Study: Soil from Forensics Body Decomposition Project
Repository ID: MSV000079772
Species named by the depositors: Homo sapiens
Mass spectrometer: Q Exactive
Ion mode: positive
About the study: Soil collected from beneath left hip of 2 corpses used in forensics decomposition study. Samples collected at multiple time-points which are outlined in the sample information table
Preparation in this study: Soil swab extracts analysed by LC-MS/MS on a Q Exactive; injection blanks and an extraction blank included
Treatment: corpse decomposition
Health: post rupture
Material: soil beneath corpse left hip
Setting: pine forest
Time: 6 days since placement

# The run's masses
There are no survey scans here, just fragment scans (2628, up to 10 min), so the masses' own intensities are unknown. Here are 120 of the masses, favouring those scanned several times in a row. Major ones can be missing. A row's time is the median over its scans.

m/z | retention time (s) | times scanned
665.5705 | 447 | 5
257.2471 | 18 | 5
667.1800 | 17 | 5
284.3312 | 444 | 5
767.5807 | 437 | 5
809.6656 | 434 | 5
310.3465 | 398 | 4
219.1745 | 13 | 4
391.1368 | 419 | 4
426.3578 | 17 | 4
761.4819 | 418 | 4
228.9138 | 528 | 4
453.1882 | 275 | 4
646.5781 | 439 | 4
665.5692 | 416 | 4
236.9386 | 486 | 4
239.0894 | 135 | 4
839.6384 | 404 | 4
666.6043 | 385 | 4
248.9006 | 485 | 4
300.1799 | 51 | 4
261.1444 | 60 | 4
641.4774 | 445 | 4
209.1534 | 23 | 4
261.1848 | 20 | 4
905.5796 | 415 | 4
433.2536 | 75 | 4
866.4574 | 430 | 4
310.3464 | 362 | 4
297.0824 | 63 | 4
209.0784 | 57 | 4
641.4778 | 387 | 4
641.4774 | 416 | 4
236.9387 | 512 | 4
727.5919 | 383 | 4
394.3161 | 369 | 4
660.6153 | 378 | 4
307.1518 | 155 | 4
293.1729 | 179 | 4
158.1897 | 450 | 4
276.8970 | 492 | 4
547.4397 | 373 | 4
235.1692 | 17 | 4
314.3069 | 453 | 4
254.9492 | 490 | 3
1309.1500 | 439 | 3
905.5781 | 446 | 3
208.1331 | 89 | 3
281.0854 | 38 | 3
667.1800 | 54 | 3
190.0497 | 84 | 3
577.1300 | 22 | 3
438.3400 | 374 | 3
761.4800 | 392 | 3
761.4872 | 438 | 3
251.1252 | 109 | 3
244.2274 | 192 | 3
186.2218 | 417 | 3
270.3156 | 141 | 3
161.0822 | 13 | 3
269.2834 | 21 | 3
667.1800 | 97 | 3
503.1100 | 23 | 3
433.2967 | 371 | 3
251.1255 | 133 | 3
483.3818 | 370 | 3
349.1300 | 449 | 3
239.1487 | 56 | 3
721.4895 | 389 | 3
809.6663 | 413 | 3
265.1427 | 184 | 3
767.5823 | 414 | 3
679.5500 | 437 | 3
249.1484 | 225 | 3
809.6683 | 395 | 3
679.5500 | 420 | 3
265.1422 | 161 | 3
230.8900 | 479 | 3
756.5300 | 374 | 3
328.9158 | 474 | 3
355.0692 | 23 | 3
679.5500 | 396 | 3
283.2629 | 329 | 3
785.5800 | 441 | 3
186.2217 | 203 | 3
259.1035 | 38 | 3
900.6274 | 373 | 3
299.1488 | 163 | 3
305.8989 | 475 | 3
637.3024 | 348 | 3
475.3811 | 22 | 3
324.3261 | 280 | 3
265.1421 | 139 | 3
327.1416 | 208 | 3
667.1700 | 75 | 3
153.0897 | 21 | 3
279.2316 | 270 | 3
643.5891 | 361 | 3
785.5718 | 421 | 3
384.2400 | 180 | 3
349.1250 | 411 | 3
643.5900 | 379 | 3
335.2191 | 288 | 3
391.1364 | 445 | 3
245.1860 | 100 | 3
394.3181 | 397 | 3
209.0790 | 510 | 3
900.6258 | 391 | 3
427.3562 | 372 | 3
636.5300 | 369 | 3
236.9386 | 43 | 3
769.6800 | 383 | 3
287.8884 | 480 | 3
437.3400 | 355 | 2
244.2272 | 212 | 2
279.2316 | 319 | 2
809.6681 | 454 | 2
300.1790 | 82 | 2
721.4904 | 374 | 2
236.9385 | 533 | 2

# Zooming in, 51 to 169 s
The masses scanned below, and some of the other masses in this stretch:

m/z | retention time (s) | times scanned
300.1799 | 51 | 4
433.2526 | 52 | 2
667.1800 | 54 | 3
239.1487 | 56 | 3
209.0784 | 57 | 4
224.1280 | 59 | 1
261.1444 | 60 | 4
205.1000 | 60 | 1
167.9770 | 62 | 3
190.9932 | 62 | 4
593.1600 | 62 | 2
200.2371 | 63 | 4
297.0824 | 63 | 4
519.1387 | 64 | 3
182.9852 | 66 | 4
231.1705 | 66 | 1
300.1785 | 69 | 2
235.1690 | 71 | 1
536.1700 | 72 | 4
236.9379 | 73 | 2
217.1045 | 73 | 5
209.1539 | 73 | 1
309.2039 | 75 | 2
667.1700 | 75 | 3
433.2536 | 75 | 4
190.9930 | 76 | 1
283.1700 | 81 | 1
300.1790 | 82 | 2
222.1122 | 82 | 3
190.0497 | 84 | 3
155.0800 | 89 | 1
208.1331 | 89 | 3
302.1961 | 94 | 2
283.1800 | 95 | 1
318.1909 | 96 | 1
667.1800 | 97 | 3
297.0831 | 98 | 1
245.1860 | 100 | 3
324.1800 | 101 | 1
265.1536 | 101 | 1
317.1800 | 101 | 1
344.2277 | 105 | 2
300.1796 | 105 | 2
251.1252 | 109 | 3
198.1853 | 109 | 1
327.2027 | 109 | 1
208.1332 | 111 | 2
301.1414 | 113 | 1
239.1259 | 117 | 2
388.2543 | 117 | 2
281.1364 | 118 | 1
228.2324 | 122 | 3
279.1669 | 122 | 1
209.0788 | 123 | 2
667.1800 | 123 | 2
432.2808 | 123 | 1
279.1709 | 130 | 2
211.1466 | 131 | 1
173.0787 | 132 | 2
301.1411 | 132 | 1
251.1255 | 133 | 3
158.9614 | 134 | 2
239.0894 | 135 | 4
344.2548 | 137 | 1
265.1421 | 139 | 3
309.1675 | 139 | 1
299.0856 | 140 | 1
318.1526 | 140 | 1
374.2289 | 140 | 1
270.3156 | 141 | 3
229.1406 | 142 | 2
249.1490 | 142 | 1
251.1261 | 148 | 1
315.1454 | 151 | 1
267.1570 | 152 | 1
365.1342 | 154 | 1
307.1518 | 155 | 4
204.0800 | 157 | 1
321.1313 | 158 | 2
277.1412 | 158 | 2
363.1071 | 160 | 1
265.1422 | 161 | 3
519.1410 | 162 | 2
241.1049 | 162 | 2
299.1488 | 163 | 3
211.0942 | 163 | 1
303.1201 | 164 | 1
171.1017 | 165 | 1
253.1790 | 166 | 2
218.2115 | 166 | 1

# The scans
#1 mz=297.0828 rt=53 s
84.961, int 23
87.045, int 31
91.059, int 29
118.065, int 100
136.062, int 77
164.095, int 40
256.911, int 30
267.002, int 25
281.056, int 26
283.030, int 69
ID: Fragments with one fitting formula: 118.065 C8H8N+.

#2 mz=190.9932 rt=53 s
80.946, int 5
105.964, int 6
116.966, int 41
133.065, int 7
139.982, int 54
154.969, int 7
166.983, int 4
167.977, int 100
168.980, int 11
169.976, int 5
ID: Reads as inorganic or metal-containing ion.

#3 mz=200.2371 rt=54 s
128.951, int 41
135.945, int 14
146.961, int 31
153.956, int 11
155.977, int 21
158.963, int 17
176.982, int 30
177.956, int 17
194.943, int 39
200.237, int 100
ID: Reads as inorganic or metal-containing ion.

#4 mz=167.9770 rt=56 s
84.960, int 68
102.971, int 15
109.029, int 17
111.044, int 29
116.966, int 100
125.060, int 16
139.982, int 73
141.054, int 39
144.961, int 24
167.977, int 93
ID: Reads as inorganic or metal-containing ion.

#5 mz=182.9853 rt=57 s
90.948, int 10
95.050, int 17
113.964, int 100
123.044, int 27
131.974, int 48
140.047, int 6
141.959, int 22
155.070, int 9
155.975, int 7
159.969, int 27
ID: Probably not a sample metabolite as such: iron adduct ion, FeC5H7N2O2+.

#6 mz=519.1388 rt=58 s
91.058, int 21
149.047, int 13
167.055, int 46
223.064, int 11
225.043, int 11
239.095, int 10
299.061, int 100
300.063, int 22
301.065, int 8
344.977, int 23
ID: Reads as siloxane background ion.

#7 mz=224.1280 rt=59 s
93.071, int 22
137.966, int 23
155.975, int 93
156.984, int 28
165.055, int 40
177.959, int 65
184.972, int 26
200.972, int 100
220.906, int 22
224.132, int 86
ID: Losses from the precursor: C3H9N to 165.055.

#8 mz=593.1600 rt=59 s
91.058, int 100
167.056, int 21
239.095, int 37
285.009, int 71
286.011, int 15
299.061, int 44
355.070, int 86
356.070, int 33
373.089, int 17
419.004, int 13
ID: Reads as siloxane background ion.

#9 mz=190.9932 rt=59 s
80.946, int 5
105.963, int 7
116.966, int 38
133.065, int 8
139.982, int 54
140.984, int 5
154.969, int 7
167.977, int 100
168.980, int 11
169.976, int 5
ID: Reads as inorganic or metal-containing ion.

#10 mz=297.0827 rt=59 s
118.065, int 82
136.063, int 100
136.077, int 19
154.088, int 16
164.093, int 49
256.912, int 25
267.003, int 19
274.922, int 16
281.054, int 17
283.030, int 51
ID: Unassigned.

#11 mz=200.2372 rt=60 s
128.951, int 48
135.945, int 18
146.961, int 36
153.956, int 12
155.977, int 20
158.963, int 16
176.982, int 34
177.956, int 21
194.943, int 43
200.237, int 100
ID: Reads as inorganic or metal-containing ion.

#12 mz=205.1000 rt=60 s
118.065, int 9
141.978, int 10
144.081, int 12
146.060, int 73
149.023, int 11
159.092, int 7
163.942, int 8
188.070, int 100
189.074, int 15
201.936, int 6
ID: Not annotated.

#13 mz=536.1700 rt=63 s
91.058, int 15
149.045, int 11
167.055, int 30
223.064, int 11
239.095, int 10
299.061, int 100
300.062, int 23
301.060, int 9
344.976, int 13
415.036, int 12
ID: Reads as siloxane background ion.

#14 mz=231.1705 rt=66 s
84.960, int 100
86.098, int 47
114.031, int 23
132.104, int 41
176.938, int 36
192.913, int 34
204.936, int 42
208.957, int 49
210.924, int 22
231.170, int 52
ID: Likely formula C11H22N2O3 ([M+H]+, ion C11H23N2O3+). Some main peaks are unassigned, so the spectrum may be mixed.

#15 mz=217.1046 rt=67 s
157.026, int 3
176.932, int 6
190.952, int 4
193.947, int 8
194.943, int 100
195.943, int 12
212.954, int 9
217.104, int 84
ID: Reads as inorganic or metal-containing ion.

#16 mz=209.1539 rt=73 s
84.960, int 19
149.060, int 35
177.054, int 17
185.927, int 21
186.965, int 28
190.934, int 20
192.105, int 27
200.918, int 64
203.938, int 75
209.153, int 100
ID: Best ion formula, uncertain: C13H21O2+. Some main peaks are unassigned, so the spectrum may be mixed.

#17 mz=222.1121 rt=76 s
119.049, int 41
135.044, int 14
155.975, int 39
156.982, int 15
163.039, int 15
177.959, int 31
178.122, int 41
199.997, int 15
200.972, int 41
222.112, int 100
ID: Ion formula C12H16NO3+; adduct and structure open.

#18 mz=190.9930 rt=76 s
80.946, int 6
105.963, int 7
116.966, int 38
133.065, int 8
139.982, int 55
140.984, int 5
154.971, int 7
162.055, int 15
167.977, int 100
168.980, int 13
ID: Reads as inorganic or metal-containing ion.

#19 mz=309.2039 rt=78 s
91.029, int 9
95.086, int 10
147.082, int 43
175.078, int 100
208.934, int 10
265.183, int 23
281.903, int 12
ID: Fragments with one fitting formula: 95.086 C7H11+, 91.029 C5H3N2+.

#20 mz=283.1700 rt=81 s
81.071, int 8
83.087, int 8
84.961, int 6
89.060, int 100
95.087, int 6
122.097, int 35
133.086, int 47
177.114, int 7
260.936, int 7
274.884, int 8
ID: Fragments with one fitting formula: 122.097 C8H12N+, 89.060 C4H9O2+, 83.087 C6H11+. Possible markers: 89.060 (polyethylene glycol unit).

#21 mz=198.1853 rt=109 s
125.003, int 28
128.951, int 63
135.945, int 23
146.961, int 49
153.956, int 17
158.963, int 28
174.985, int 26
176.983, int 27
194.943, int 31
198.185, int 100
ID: Best ion formula, uncertain: C12H24NO+. The call may need more than this one scan. Some main peaks are unassigned, so the spectrum may be mixed.

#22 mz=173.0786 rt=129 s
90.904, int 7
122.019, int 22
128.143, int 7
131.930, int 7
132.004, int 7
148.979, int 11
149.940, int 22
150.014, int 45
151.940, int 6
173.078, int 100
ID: Best ion formula, uncertain: C6H14NaO4+. The call may need more than this one scan.

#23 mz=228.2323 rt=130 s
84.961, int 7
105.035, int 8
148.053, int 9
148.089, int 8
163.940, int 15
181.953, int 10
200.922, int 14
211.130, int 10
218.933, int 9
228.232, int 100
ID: Best ion formula, uncertain: C14H30NO+. The call may need more than this one scan.

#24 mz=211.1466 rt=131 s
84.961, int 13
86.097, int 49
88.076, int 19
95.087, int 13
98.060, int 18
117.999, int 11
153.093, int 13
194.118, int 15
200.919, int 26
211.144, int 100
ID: Best ion formula, uncertain: C11H19N2O2+.

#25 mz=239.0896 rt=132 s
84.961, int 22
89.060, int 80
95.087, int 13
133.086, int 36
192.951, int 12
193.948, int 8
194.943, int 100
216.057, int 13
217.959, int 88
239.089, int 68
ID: Fragments with one fitting formula: 89.060 C4H9O2+. Possible markers: 89.060 (polyethylene glycol unit).

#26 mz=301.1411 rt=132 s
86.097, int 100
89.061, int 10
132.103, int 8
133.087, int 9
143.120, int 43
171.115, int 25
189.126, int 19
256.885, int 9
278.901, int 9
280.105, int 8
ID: Fragments with one fitting formula: 132.103 C6H14NO2+, 86.097 C5H12N+. Possible markers: 86.097 (leucine or isoleucine immonium).

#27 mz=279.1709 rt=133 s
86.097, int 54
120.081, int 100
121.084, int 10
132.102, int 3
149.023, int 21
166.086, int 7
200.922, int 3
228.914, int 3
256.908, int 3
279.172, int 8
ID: [M+H]+ of C15H22N2O3; a weak lead is H-Leu-Phe-OH, CC(C)CC(N)C(=O)NC(Cc1ccccc1)C(=O)O or something close to it. Class: Carboxylic acids and derivatives.
Fragment ions:
  m/z 86.097 C5H12N+
  m/z 120.081 C8H10N+
  m/z 149.023 C8H5O3+
  m/z 166.086 C9H12NO2+
  m/z 279.172 C15H23N2O3+ (precursor)

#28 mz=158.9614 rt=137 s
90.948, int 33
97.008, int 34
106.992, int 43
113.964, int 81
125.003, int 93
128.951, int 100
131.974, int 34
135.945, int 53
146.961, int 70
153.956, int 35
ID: Reads as salt cluster ion.

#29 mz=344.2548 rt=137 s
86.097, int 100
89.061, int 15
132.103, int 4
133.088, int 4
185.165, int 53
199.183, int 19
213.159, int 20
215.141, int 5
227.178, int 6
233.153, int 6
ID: [M+H]+ of C17H33N3O4; a weak lead is Val-Leu-Ile, CCC(C)C(NC(=O)C(CC(C)C)NC(=O)C(N)C(C)C)C(=O)O or something close to it. Class: Polypeptides.
Fragment ions:
  m/z 86.097 C5H12N+
  m/z 132.103 C6H14NO2+
  m/z 185.165 C10H21N2O+
  m/z 213.159 C11H21N2O2+
  m/z 233.153 C15H21O2+

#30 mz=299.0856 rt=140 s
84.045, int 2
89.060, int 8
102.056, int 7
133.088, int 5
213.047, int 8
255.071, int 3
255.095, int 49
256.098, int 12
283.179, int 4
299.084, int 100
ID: Best ion formula, uncertain: C16H15N2O2S+. A better scan would help confirm this.
Fragment ions:
  m/z 84.045 C4H6NO+
  m/z 213.047 C12H9N2S+
  m/z 255.095 C15H15N2S+
  m/z 299.084 C16H15N2O2S+ (precursor)

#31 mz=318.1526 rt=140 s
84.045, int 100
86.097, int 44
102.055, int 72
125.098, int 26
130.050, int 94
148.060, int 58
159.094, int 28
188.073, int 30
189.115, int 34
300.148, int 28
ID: Likely formula C14H23NO7 ([M+H]+, ion C14H24NO7+). A better scan would help confirm this.
Fragment ions:
  m/z 84.045 C4H6NO+
  m/z 86.097 C5H12N+
  m/z 102.055 C4H8NO2+
  m/z 130.050 C5H8NO3+
  m/z 148.060 C5H10NO4+
  m/z 189.115 C12H15NO+•
Structure candidates for C14H23NO7 [M+H]+, most likely first:
  O=C(O)CCCCCCCC(=O)NC(CCC(=O)O)C(=O)O (in silico) (16%)
  something else (84%)

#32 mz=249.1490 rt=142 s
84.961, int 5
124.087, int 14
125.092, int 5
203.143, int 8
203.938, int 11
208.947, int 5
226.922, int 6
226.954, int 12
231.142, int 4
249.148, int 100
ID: Best ion formula, uncertain: C15H21O3+.

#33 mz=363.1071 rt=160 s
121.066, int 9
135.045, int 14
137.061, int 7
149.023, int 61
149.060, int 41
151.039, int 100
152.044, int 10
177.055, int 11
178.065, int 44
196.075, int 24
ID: Likely formula C18H18O8 ([M+H]+, ion C18H19O8+).
Fragment ions:
  m/z 121.066 C8H9O+
  m/z 137.061 C8H9O2+
  m/z 149.023 C8H5O3+
  m/z 149.060 C9H9O2+
  m/z 151.039 C8H7O3+
  m/z 177.055 C10H9O3+
Structure candidates for C18H18O8 [M+H]+, most likely first:
  COc1cc(C(=O)C(CO)Oc2ccc(C(=O)O)cc2OC)ccc1O (in silico) (21%)
  something else (79%)

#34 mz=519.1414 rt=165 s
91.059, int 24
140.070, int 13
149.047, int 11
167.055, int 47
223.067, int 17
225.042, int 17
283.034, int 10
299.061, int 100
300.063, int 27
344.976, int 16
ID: Reads as siloxane background ion.

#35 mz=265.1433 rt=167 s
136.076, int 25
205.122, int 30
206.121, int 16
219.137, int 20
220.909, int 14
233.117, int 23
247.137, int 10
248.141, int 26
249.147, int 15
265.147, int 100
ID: Losses from the precursor: CH4O to 233.117, CH2O2 to 219.137, C2H4O2 to 205.122.

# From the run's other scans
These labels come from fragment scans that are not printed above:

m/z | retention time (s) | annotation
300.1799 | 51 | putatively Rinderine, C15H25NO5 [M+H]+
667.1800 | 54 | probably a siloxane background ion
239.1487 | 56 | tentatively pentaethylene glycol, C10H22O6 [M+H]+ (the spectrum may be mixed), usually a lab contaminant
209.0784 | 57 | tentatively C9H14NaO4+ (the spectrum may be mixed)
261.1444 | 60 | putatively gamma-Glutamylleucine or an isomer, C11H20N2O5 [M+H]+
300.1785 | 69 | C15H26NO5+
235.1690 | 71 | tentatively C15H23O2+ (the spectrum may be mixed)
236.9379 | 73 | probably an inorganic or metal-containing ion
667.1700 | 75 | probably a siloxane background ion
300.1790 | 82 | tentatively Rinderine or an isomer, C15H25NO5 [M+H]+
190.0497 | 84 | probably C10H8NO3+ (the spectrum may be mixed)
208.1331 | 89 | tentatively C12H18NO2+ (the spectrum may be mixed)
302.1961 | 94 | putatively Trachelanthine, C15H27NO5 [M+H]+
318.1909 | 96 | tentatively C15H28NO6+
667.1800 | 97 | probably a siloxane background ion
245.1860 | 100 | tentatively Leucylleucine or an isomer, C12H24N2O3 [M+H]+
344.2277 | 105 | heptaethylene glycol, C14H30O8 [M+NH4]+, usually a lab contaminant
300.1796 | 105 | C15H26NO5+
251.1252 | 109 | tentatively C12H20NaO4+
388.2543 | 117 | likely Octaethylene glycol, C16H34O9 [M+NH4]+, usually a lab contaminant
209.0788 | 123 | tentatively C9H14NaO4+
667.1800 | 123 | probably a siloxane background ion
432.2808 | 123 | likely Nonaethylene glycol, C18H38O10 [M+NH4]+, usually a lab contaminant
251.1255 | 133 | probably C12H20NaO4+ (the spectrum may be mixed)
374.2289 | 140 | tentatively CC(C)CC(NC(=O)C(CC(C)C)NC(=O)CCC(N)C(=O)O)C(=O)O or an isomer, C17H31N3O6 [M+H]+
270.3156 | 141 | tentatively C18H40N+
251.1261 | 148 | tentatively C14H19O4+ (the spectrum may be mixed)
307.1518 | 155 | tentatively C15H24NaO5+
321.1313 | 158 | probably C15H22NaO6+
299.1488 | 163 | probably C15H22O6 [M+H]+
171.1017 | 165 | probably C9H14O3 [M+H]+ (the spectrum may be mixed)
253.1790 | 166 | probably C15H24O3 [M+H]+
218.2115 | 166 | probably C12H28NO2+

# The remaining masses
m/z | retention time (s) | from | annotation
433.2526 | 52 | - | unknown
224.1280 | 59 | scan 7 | unknown
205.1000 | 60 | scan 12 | unknown
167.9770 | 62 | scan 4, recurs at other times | probably an inorganic or metal-containing ion (perhaps background, or a peak's tail)
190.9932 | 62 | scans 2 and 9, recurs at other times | probably an inorganic or metal-containing ion (perhaps background, or a peak's tail)
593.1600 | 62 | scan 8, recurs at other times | probably a siloxane background ion (perhaps background, or a peak's tail)
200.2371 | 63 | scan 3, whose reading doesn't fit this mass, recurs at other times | unknown (perhaps background, or a peak's tail)
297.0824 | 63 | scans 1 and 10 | unknown
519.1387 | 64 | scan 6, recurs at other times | probably a siloxane background ion (perhaps background, or a peak's tail)
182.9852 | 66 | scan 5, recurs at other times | probably an iron adduct ion (perhaps background, or a peak's tail)
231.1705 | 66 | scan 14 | probably C11H22N2O3 [M+H]+ (the spectrum may be mixed)
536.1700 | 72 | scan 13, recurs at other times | probably a siloxane background ion (perhaps background, or a peak's tail)
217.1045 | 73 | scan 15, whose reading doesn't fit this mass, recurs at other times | unknown (perhaps background, or a peak's tail)
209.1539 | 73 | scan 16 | tentatively C13H21O2+ (the spectrum may be mixed)
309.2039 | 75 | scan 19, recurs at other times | unknown (perhaps background, or a peak's tail)
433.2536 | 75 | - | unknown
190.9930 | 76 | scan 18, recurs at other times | probably an inorganic or metal-containing ion (perhaps background, or a peak's tail)
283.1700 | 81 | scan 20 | unknown
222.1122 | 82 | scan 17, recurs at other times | probably C12H16NO3+ (perhaps background, or a peak's tail)
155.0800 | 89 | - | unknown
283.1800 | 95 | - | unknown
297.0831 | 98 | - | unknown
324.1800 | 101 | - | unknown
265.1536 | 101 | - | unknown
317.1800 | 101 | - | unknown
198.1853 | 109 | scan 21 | tentatively C12H24NO+ (the spectrum may be mixed)
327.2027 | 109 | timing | probably [M+H]+ of the molecule that gives 344.2277 (heptaethylene glycol), usually a lab contaminant
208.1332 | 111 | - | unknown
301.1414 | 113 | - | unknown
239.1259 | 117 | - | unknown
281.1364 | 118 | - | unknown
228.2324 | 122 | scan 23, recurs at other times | tentatively C14H30NO+ (perhaps background, or a peak's tail)
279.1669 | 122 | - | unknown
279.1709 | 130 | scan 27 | tentatively H-Leu-Phe-OH or an isomer, C15H22N2O3 [M+H]+
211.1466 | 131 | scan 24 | tentatively C11H19N2O2+
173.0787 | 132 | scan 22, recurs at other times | tentatively C6H14NaO4+ (perhaps background, or a peak's tail)
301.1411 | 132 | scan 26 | unknown
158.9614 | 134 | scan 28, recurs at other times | probably a salt cluster ion (perhaps background, or a peak's tail)
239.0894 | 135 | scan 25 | unknown
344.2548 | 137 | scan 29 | tentatively Val-Leu-Ile or an isomer, C17H33N3O4 [M+H]+
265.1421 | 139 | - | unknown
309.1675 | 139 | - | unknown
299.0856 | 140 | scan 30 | tentatively C16H15N2O2S+
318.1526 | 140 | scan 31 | probably C14H23NO7 [M+H]+
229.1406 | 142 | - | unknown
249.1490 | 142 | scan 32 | tentatively C15H21O3+
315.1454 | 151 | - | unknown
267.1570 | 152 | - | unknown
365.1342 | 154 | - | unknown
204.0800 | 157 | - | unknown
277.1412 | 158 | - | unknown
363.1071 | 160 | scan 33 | probably C18H18O8 [M+H]+
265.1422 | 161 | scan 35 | unknown
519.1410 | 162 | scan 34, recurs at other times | probably a siloxane background ion (perhaps background, or a peak's tail)
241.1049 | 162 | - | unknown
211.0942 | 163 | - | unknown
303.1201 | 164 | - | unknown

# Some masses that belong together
- At 105 s, 2 masses probably come from one molecule, heptaethylene glycol (C14H30O8), usually a lab contaminant: 344.2277 [M+NH4]+ and 327.2027 [M+H]+.